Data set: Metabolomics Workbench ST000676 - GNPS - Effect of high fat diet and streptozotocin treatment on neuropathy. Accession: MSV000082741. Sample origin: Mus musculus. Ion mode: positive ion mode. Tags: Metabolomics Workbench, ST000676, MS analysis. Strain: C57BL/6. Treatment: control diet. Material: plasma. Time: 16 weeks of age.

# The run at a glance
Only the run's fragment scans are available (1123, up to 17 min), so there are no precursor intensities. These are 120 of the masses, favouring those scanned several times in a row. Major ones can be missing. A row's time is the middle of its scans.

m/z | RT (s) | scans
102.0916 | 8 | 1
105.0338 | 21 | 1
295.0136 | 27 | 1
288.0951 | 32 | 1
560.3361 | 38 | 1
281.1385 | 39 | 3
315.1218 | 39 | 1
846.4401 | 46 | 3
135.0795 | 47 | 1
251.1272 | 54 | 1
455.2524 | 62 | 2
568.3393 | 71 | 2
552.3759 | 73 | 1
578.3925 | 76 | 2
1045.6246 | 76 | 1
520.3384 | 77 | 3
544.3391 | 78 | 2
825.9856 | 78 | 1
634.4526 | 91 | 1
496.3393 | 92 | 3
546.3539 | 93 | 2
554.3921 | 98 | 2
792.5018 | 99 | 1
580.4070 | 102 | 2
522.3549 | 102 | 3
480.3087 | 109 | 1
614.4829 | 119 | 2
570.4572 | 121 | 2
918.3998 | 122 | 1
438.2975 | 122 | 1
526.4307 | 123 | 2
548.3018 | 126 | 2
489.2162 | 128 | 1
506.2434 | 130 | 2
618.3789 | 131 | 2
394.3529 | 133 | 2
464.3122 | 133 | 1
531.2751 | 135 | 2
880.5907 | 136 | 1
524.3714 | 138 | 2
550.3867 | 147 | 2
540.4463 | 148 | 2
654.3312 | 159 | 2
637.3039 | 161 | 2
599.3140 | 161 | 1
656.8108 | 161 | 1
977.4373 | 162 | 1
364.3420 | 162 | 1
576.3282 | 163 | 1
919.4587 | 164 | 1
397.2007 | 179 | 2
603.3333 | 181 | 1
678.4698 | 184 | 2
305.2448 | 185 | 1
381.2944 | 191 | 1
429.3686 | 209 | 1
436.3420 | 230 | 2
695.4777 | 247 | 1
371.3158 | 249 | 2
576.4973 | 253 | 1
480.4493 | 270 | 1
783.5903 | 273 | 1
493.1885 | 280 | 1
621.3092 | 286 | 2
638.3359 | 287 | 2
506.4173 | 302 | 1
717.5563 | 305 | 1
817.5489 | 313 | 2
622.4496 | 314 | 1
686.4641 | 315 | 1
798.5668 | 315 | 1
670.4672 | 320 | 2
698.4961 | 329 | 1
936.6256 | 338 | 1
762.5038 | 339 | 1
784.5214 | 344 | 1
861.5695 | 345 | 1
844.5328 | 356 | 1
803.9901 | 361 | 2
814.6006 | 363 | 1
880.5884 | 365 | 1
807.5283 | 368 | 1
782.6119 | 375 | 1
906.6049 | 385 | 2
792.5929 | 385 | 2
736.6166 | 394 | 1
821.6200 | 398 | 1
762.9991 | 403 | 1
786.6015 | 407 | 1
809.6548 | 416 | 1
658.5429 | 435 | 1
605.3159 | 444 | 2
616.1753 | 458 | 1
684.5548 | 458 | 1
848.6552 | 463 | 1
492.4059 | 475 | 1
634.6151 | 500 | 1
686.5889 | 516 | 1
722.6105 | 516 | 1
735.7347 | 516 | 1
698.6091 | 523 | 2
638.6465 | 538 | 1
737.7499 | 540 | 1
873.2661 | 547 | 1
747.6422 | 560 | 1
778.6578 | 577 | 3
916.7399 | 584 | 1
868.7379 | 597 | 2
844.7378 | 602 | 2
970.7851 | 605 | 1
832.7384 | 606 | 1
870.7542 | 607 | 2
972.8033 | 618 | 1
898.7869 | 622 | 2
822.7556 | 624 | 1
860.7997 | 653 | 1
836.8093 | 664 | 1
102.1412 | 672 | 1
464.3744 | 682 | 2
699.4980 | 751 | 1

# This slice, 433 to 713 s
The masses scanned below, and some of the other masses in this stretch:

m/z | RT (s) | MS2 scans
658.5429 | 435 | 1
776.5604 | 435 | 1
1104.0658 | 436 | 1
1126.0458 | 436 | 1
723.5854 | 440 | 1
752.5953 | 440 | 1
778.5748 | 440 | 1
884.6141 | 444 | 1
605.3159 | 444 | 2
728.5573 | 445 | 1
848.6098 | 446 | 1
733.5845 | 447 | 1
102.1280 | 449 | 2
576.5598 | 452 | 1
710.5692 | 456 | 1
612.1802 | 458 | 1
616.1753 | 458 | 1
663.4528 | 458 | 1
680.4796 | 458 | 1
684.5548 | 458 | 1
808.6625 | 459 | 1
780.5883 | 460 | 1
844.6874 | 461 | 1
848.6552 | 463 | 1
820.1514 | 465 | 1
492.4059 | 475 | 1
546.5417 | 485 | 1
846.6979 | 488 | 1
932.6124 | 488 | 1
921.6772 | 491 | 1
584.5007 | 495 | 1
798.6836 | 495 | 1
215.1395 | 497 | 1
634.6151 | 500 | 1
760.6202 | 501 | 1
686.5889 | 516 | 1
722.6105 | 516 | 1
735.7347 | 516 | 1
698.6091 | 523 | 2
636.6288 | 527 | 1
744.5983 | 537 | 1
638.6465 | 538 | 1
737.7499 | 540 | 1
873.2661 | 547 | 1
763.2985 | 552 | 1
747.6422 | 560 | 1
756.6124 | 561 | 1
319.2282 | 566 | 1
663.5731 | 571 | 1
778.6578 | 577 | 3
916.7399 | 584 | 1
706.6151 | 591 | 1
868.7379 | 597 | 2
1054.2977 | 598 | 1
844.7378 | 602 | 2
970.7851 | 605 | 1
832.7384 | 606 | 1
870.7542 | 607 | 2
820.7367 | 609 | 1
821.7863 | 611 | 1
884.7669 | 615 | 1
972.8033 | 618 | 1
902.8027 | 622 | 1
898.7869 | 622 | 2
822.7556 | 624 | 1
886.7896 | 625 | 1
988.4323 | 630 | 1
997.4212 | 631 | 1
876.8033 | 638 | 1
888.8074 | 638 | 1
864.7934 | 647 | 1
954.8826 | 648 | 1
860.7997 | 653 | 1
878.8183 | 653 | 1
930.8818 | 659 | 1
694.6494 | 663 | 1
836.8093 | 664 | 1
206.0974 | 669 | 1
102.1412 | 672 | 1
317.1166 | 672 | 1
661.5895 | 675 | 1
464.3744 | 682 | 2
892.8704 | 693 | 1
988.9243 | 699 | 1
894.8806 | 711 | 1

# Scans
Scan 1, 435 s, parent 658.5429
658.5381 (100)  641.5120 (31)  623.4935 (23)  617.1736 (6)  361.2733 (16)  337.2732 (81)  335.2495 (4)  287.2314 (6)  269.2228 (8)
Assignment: Ion formula probably C41H72NO5+.
Peak assignments:
  658.5381: precursor
  641.5120: C41H69O5+ (loss of NH3)
  361.2733: C23H37O3+
  337.2732: C21H37O3+

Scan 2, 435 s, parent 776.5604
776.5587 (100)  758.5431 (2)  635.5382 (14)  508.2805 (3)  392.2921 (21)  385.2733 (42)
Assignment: A weak lead: PE O-40:7, C45H78NO7P, [M+H]+.
Peak assignments:
  776.5587: precursor
  758.5431: C45H77NO6P+ (loss of H2O)
  508.2805: C27H43NO6P+

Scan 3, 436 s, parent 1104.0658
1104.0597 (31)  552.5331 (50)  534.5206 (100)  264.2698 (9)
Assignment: Ion formula probably C70H139N2O6+. Some main peaks are unassigned, so the spectrum may be mixed.

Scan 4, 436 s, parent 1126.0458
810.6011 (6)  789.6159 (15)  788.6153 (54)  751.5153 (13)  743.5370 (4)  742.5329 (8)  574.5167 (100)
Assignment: Ion formula probably C70H138N2NaO6+. Another ion of the same compound would help confirm this. Some main peaks are unassigned, so the spectrum may be mixed.

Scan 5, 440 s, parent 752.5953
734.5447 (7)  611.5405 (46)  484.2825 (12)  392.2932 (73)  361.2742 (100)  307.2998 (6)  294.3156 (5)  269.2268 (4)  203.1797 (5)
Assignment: Tentative formulas, best first: C44H83NO6P+ 0.55. Top candidate: [M+H]+ of C44H82NO6P. Under C44H83NO6P+: assigned ions: 611.5405 C41H71O3+, 484.2825 C25H43NO6P+, 361.2742 C23H37O3+, 307.2998 C21H39O+, 294.3156 C20H40N+, 269.2268 C20H29+, 203.1797 C15H23+.

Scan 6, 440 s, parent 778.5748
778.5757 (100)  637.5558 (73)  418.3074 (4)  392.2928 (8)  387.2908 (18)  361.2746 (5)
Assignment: A weak lead: PE O-40:6, C45H80NO7P, [M+H]+.
Peak assignments:
  778.5757: precursor
  637.5558: C43H73O3+
  387.2908: C25H39O3+
  361.2746: C23H37O3+

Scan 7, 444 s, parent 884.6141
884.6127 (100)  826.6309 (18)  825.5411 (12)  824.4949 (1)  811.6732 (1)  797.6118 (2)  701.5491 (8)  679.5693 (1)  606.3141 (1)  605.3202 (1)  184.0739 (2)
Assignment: The ion is C50H88NNaO8P+. Likely class: Glycerophospholipids.
Peak assignments:
  884.6127: precursor
  825.5411: C47H79NaO8P+ (loss of C3H9N)
  679.5693: C45H75O4+

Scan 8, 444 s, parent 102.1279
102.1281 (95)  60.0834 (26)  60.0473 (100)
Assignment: Ion formula probably C6H16N+.

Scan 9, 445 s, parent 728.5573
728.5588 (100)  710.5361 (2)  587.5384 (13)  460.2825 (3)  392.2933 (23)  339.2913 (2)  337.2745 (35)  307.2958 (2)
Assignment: A weak lead: PE O-36:3, C41H78NO7P, [M+H]+.
Peak assignments:
  728.5588: precursor
  587.5384: C39H71O3+
  460.2825: C23H43NO6P+
  337.2745: C21H37O3+

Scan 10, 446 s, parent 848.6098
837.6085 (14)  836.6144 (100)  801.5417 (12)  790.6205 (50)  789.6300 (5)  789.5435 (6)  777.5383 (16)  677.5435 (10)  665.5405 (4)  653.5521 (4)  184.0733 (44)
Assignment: Ion formula probably C49H87NO8P+.
Peak assignments:
  789.5435: C46H78O8P+ (loss of C3H9N)
  777.5383: C45H78O8P+ (loss of C4H9N)
  677.5435: C38H78O7P+
  184.0733: C5H15NO4P+

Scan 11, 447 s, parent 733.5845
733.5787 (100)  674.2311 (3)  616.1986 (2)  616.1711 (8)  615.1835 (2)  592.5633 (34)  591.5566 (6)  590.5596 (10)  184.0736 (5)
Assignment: Tentative formulas, best first: C40H82N2O7P+ 0.37. Losses from the precursor: C2H8NO4P to 592.5633.

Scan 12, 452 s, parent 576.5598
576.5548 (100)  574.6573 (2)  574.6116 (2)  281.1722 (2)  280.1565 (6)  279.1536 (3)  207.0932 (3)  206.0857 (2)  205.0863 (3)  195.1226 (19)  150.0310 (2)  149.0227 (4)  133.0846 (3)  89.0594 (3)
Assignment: Ion formula probably C34H74NO5+.
Peak assignments:
  576.5548: precursor
  195.1226: C8H19O5+
Candidates for C34H70O5 [M+NH4]+, with the chance of each:
  CCCCCCCCCCCCCCCCCCCCCCCCCCOCCOCCOCCOCCO (in silico) (0.16)
  none of these (0.84)

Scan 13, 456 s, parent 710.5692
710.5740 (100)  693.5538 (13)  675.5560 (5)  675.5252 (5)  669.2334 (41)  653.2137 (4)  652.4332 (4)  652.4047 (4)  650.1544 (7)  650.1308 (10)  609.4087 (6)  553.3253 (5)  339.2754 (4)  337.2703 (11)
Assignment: Ion formula probably C45H76NO5+.

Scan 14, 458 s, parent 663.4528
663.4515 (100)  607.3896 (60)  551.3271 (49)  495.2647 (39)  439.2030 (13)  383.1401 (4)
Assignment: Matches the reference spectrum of Tris(2,4-di-tert-butylphenyl)phosphate. Formula C42H63O4P, ion [M+H]+, structure c1(C(C)(C)C)cc(C(C)(C)C)ccc1OP(=O)(Oc1ccc(C(C)(C)C)cc1C(C)(C)C)Oc1ccc(C(C)(C)C)cc1C(C)(C)C. (Organic acids and derivatives / Organic phosphoric acids and derivatives).
Peak assignments:
  663.4515: precursor
  607.3896: C38H56O4P+ (loss of C4H8)
  551.3271: C34H48O4P+
  495.2647: C30H40O4P+
  439.2030: C26H32O4P+
  383.1401: C22H24O4P+

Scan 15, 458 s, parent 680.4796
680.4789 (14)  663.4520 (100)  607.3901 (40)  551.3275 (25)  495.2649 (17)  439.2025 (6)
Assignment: Appears at about the same time as scan 14, and the two masses fit one molecule, C42H63O4P, as [M+H]+ there and [M+NH4]+ here. Likely Tris(2,4-di-tert-butylphenyl)phosphate, CC(C)(C)c1ccc(OP(=O)(Oc2ccc(C(C)(C)C)cc2C(C)(C)C)Oc2ccc(C(C)(C)C)cc2C(C)(C)C)c(C(C)(C)C)c1 (C42H63O4P, [M+NH4]+). Likely class: Organic phosphoric acids and derivatives.
Peak assignments:
  680.4789: precursor
  663.4520: C42H64O4P+ (loss of NH3)
  607.3901: C38H56O4P+ (loss of C4H11N)
  551.3275: C34H48O4P+
  495.2649: C30H40O4P+
  439.2025: C26H32O4P+
Candidates for C42H63O4P [M+NH4]+, with the chance of each:
  Tris(2,4-di-tert-butylphenyl)phosphate, CC(C)(C)c1ccc(OP(=O)(Oc2ccc(C(C)(C)C)cc2C(C)(C)C)Oc2ccc(C(C)(C)C)cc2C(C)(C)C)c(C(C)(C)C)c1 (0.73)
  tris(3,5-ditert-butylphenyl) phosphate, CC(C)(C)c1cc(OP(=O)(Oc2cc(C(C)(C)C)cc(C(C)(C)C)c2)Oc2cc(C(C)(C)C)cc(C(C)(C)C)c2)cc(C(C)(C)C)c1 (0.04)
  none of these (0.23)

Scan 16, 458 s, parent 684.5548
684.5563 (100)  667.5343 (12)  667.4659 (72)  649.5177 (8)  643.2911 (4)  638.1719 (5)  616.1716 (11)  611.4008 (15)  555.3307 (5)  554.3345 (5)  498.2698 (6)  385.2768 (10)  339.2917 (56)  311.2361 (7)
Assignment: Precursor ion composition C43H74NO5+; no structure assigned.
Peak assignments:
  684.5563: precursor
  667.5343: C43H71O5+ (loss of NH3)
  649.5177: C43H69O4+ (loss of H2O + NH3)
  311.2361: C22H31O+

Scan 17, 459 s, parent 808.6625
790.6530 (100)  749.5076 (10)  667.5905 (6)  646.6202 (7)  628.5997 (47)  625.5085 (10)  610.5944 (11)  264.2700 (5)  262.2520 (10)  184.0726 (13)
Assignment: A weak lead: HexCer 42:3;O2, C48H89NO8, [M+H]+.
Peak assignments:
  790.6530: C48H88NO7+ (loss of H2O)
  667.5905: C41H79O6+
  628.5997: C42H78NO2+
  625.5085: C37H69O7+
  610.5944: C42H76NO+
  264.2700: C18H34N+
  262.2520: C18H32N+

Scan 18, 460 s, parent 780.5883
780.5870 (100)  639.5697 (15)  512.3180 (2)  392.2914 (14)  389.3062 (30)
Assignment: A weak lead: PE O-40:5, C45H82NO7P, [M+H]+.
Peak assignments:
  780.5870: precursor
  639.5697: C43H75O3+
  389.3062: C25H41O3+

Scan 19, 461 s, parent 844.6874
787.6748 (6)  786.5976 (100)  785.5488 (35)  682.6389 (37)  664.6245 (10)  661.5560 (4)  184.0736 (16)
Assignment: The ion is C48H94NO10+.

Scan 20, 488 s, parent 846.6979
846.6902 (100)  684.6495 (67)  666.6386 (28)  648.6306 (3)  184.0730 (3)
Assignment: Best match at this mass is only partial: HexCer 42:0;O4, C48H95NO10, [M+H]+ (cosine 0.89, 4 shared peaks). Losses from the precursor: C6H10O5 to 684.6495, C6H12O6 to 666.6386.

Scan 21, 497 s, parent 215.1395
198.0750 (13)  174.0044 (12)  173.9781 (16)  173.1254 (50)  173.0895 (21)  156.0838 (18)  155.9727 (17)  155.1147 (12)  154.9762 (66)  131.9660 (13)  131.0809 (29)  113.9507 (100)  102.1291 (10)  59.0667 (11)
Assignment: Low-mass fragments fit 131.0809 C5H11N2O2+.

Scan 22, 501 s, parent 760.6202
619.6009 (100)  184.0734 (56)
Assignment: The ion is C43H87NO7P+. Likely class: Glycerophospholipids.
Peak assignments:
  619.6009: C41H79O3+
  184.0734: C5H15NO4P+

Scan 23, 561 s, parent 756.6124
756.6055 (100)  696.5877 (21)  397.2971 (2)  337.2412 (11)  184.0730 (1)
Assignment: Tentative formulas, best first: C47H82NO6+ 0.55. Losses from the precursor: C2H4O2 to 696.5877.

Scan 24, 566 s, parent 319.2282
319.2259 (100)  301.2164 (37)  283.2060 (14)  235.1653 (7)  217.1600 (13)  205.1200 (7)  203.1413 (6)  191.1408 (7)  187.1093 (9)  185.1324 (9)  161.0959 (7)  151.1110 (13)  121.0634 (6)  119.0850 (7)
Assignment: The ion is C20H31O3+.
Peak assignments:
  319.2259: precursor
  301.2164: C20H29O2+ (loss of H2O)
  283.2060: C20H27O+ (loss of 2 H2O)
  217.1600: C15H21O+
  203.1413: C14H19O+
  185.1324: C14H17+
  161.0959: C11H13O+
  151.1110: C10H15O+
  121.0634: C8H9O+
  119.0850: C9H11+

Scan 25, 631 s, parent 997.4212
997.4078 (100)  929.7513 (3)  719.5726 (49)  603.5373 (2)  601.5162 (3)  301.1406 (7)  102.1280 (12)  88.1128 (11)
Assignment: Low-mass fragments fit 102.1280 C6H16N+, 88.1128 C5H14N+.

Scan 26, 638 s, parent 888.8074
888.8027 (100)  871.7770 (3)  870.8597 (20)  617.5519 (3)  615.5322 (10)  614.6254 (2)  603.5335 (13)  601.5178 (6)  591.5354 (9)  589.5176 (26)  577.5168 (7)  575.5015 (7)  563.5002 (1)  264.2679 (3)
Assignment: Likely formula C56H102O6 ([M+NH4]+, ion C56H106NO6+). Likely class: Glycerolipids.
Peak assignments:
  888.8027: precursor
  871.7770: C56H103O6+ (loss of NH3)
  617.5519: C40H73O4+
  615.5322: C40H71O4+
  614.6254: C42H80NO+
  603.5335: C39H71O4+
  601.5178: C39H69O4+
  591.5354: C38H71O4+
  589.5176: C38H69O4+
  577.5168: C37H69O4+
  575.5015: C37H67O4+
  563.5002: C36H67O4+
  264.2679: C18H34N+

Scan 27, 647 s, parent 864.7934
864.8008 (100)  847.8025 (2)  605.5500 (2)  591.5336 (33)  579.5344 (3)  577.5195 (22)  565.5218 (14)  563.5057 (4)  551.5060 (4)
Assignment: Likely formula C54H102O6 ([M+NH4]+, ion C54H106NO6+). Likely class: Glycerolipids.
Peak assignments:
  864.8008: precursor
  605.5500: C39H73O4+
  591.5336: C38H71O4+
  579.5344: C37H71O4+
  577.5195: C37H69O4+
  565.5218: C36H69O4+
  563.5057: C36H67O4+
  551.5060: C35H67O4+

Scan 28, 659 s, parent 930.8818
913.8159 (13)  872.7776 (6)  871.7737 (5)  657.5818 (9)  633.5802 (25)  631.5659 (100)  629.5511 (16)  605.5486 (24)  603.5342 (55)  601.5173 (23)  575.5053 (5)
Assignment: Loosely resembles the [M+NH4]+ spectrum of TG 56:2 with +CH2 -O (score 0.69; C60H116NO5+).

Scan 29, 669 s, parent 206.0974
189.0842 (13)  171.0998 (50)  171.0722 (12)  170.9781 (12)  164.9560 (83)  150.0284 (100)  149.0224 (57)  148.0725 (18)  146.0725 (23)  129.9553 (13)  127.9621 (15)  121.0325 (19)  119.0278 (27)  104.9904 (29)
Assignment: Not annotated.

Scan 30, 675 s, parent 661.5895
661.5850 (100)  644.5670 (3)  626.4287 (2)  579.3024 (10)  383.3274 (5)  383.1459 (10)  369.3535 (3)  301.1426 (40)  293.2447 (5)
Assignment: Ion formula probably C44H78NaO2+.

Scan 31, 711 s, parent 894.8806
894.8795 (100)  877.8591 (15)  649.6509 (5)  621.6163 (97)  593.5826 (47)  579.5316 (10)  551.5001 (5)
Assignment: Ion formula probably C57H116NO5+.
Peak assignments:
  894.8795: precursor
  877.8591: C57H113O5+ (loss of NH3)
  649.6509: C43H85O3+
  621.6163: C41H81O3+
  593.5826: C39H77O3+

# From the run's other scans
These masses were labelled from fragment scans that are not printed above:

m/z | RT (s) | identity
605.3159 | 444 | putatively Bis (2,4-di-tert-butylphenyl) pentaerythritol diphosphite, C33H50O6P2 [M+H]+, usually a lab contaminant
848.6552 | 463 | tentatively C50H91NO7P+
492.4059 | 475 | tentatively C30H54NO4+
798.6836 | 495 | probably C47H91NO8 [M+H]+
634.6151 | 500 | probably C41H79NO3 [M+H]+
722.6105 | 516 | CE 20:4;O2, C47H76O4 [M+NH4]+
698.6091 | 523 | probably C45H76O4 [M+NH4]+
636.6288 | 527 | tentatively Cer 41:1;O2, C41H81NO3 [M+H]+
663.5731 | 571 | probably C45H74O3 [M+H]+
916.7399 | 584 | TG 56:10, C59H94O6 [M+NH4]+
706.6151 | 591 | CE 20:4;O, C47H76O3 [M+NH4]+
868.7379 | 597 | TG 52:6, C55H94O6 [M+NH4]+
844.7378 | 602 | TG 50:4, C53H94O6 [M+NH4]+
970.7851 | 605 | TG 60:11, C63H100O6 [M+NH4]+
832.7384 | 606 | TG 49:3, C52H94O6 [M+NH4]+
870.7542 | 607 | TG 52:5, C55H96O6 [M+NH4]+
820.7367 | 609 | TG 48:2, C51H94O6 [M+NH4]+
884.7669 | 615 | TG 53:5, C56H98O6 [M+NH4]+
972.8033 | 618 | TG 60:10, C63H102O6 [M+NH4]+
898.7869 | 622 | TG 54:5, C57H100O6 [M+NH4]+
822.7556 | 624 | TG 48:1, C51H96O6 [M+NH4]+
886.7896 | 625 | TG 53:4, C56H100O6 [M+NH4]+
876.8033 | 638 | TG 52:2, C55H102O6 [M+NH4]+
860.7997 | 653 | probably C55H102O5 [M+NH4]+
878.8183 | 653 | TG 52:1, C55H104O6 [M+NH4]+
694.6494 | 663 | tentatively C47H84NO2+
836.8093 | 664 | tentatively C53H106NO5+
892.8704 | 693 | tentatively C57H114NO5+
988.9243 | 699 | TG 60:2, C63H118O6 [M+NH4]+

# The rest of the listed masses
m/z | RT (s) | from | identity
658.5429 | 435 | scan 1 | tentatively C41H72NO5+
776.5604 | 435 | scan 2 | tentatively PE O-40:7, C45H78NO7P [M+H]+
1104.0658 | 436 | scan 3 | tentatively C70H139N2O6+ (the spectrum may be mixed)
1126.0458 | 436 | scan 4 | tentatively C70H138N2NaO6+ (the spectrum may be mixed)
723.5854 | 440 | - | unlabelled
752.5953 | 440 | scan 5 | unlabelled
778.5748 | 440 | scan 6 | tentatively PE O-40:6, C45H80NO7P [M+H]+
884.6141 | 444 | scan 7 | C50H88NNaO8P+
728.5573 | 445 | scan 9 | tentatively PE O-36:3, C41H78NO7P [M+H]+
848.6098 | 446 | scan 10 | tentatively C49H87NO8P+
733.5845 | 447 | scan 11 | unlabelled
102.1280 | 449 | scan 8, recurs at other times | tentatively C6H16N+ (perhaps background, or a peak's tail)
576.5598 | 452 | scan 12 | tentatively C34H74NO5+
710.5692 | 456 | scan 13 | tentatively C45H76NO5+
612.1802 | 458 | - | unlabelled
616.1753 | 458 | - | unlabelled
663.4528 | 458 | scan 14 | putatively Tris(2,4-di-tert-butylphenyl)phosphate, C42H63O4P [M+H]+, usually a lab contaminant
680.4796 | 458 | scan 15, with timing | probably [M+NH4]+ of the molecule that gives 663.4528 (putatively Tris(2,4-di-tert-butylphenyl)phosphate), usually a lab contaminant
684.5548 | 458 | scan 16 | C43H74NO5+
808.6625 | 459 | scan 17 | tentatively HexCer 42:3;O2, C48H89NO8 [M+H]+
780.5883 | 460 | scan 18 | tentatively PE O-40:5, C45H82NO7P [M+H]+
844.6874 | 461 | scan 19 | probably C48H94NO10+
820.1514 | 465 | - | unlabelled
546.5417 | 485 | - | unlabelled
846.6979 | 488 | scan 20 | unlabelled
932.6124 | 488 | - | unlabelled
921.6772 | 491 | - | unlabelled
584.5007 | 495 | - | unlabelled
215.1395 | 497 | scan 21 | unlabelled
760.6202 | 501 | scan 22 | C43H87NO7P+
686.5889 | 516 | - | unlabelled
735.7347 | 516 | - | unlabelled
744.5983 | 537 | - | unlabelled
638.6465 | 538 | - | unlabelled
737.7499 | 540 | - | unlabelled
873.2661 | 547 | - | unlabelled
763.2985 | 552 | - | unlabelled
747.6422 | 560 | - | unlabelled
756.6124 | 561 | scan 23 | unlabelled
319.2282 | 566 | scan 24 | C20H31O3+
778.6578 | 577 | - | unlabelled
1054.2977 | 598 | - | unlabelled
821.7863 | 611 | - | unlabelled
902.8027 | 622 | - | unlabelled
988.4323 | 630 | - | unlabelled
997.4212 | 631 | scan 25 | unlabelled
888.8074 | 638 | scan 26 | probably C56H102O6 [M+NH4]+
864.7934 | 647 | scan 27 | probably C54H102O6 [M+NH4]+
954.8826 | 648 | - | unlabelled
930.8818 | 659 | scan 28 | unlabelled
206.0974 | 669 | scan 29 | unlabelled
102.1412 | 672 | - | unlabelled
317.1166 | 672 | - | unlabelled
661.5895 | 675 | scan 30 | tentatively C44H78NaO2+
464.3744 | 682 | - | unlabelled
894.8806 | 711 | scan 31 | tentatively C57H116NO5+

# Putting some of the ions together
- At 458 s, 2 masses probably come from one molecule, putatively Tris(2,4-di-tert-butylphenyl)phosphate (C42H63O4P), usually a lab contaminant: 663.4528 [M+H]+ and 680.4796 [M+NH4]+.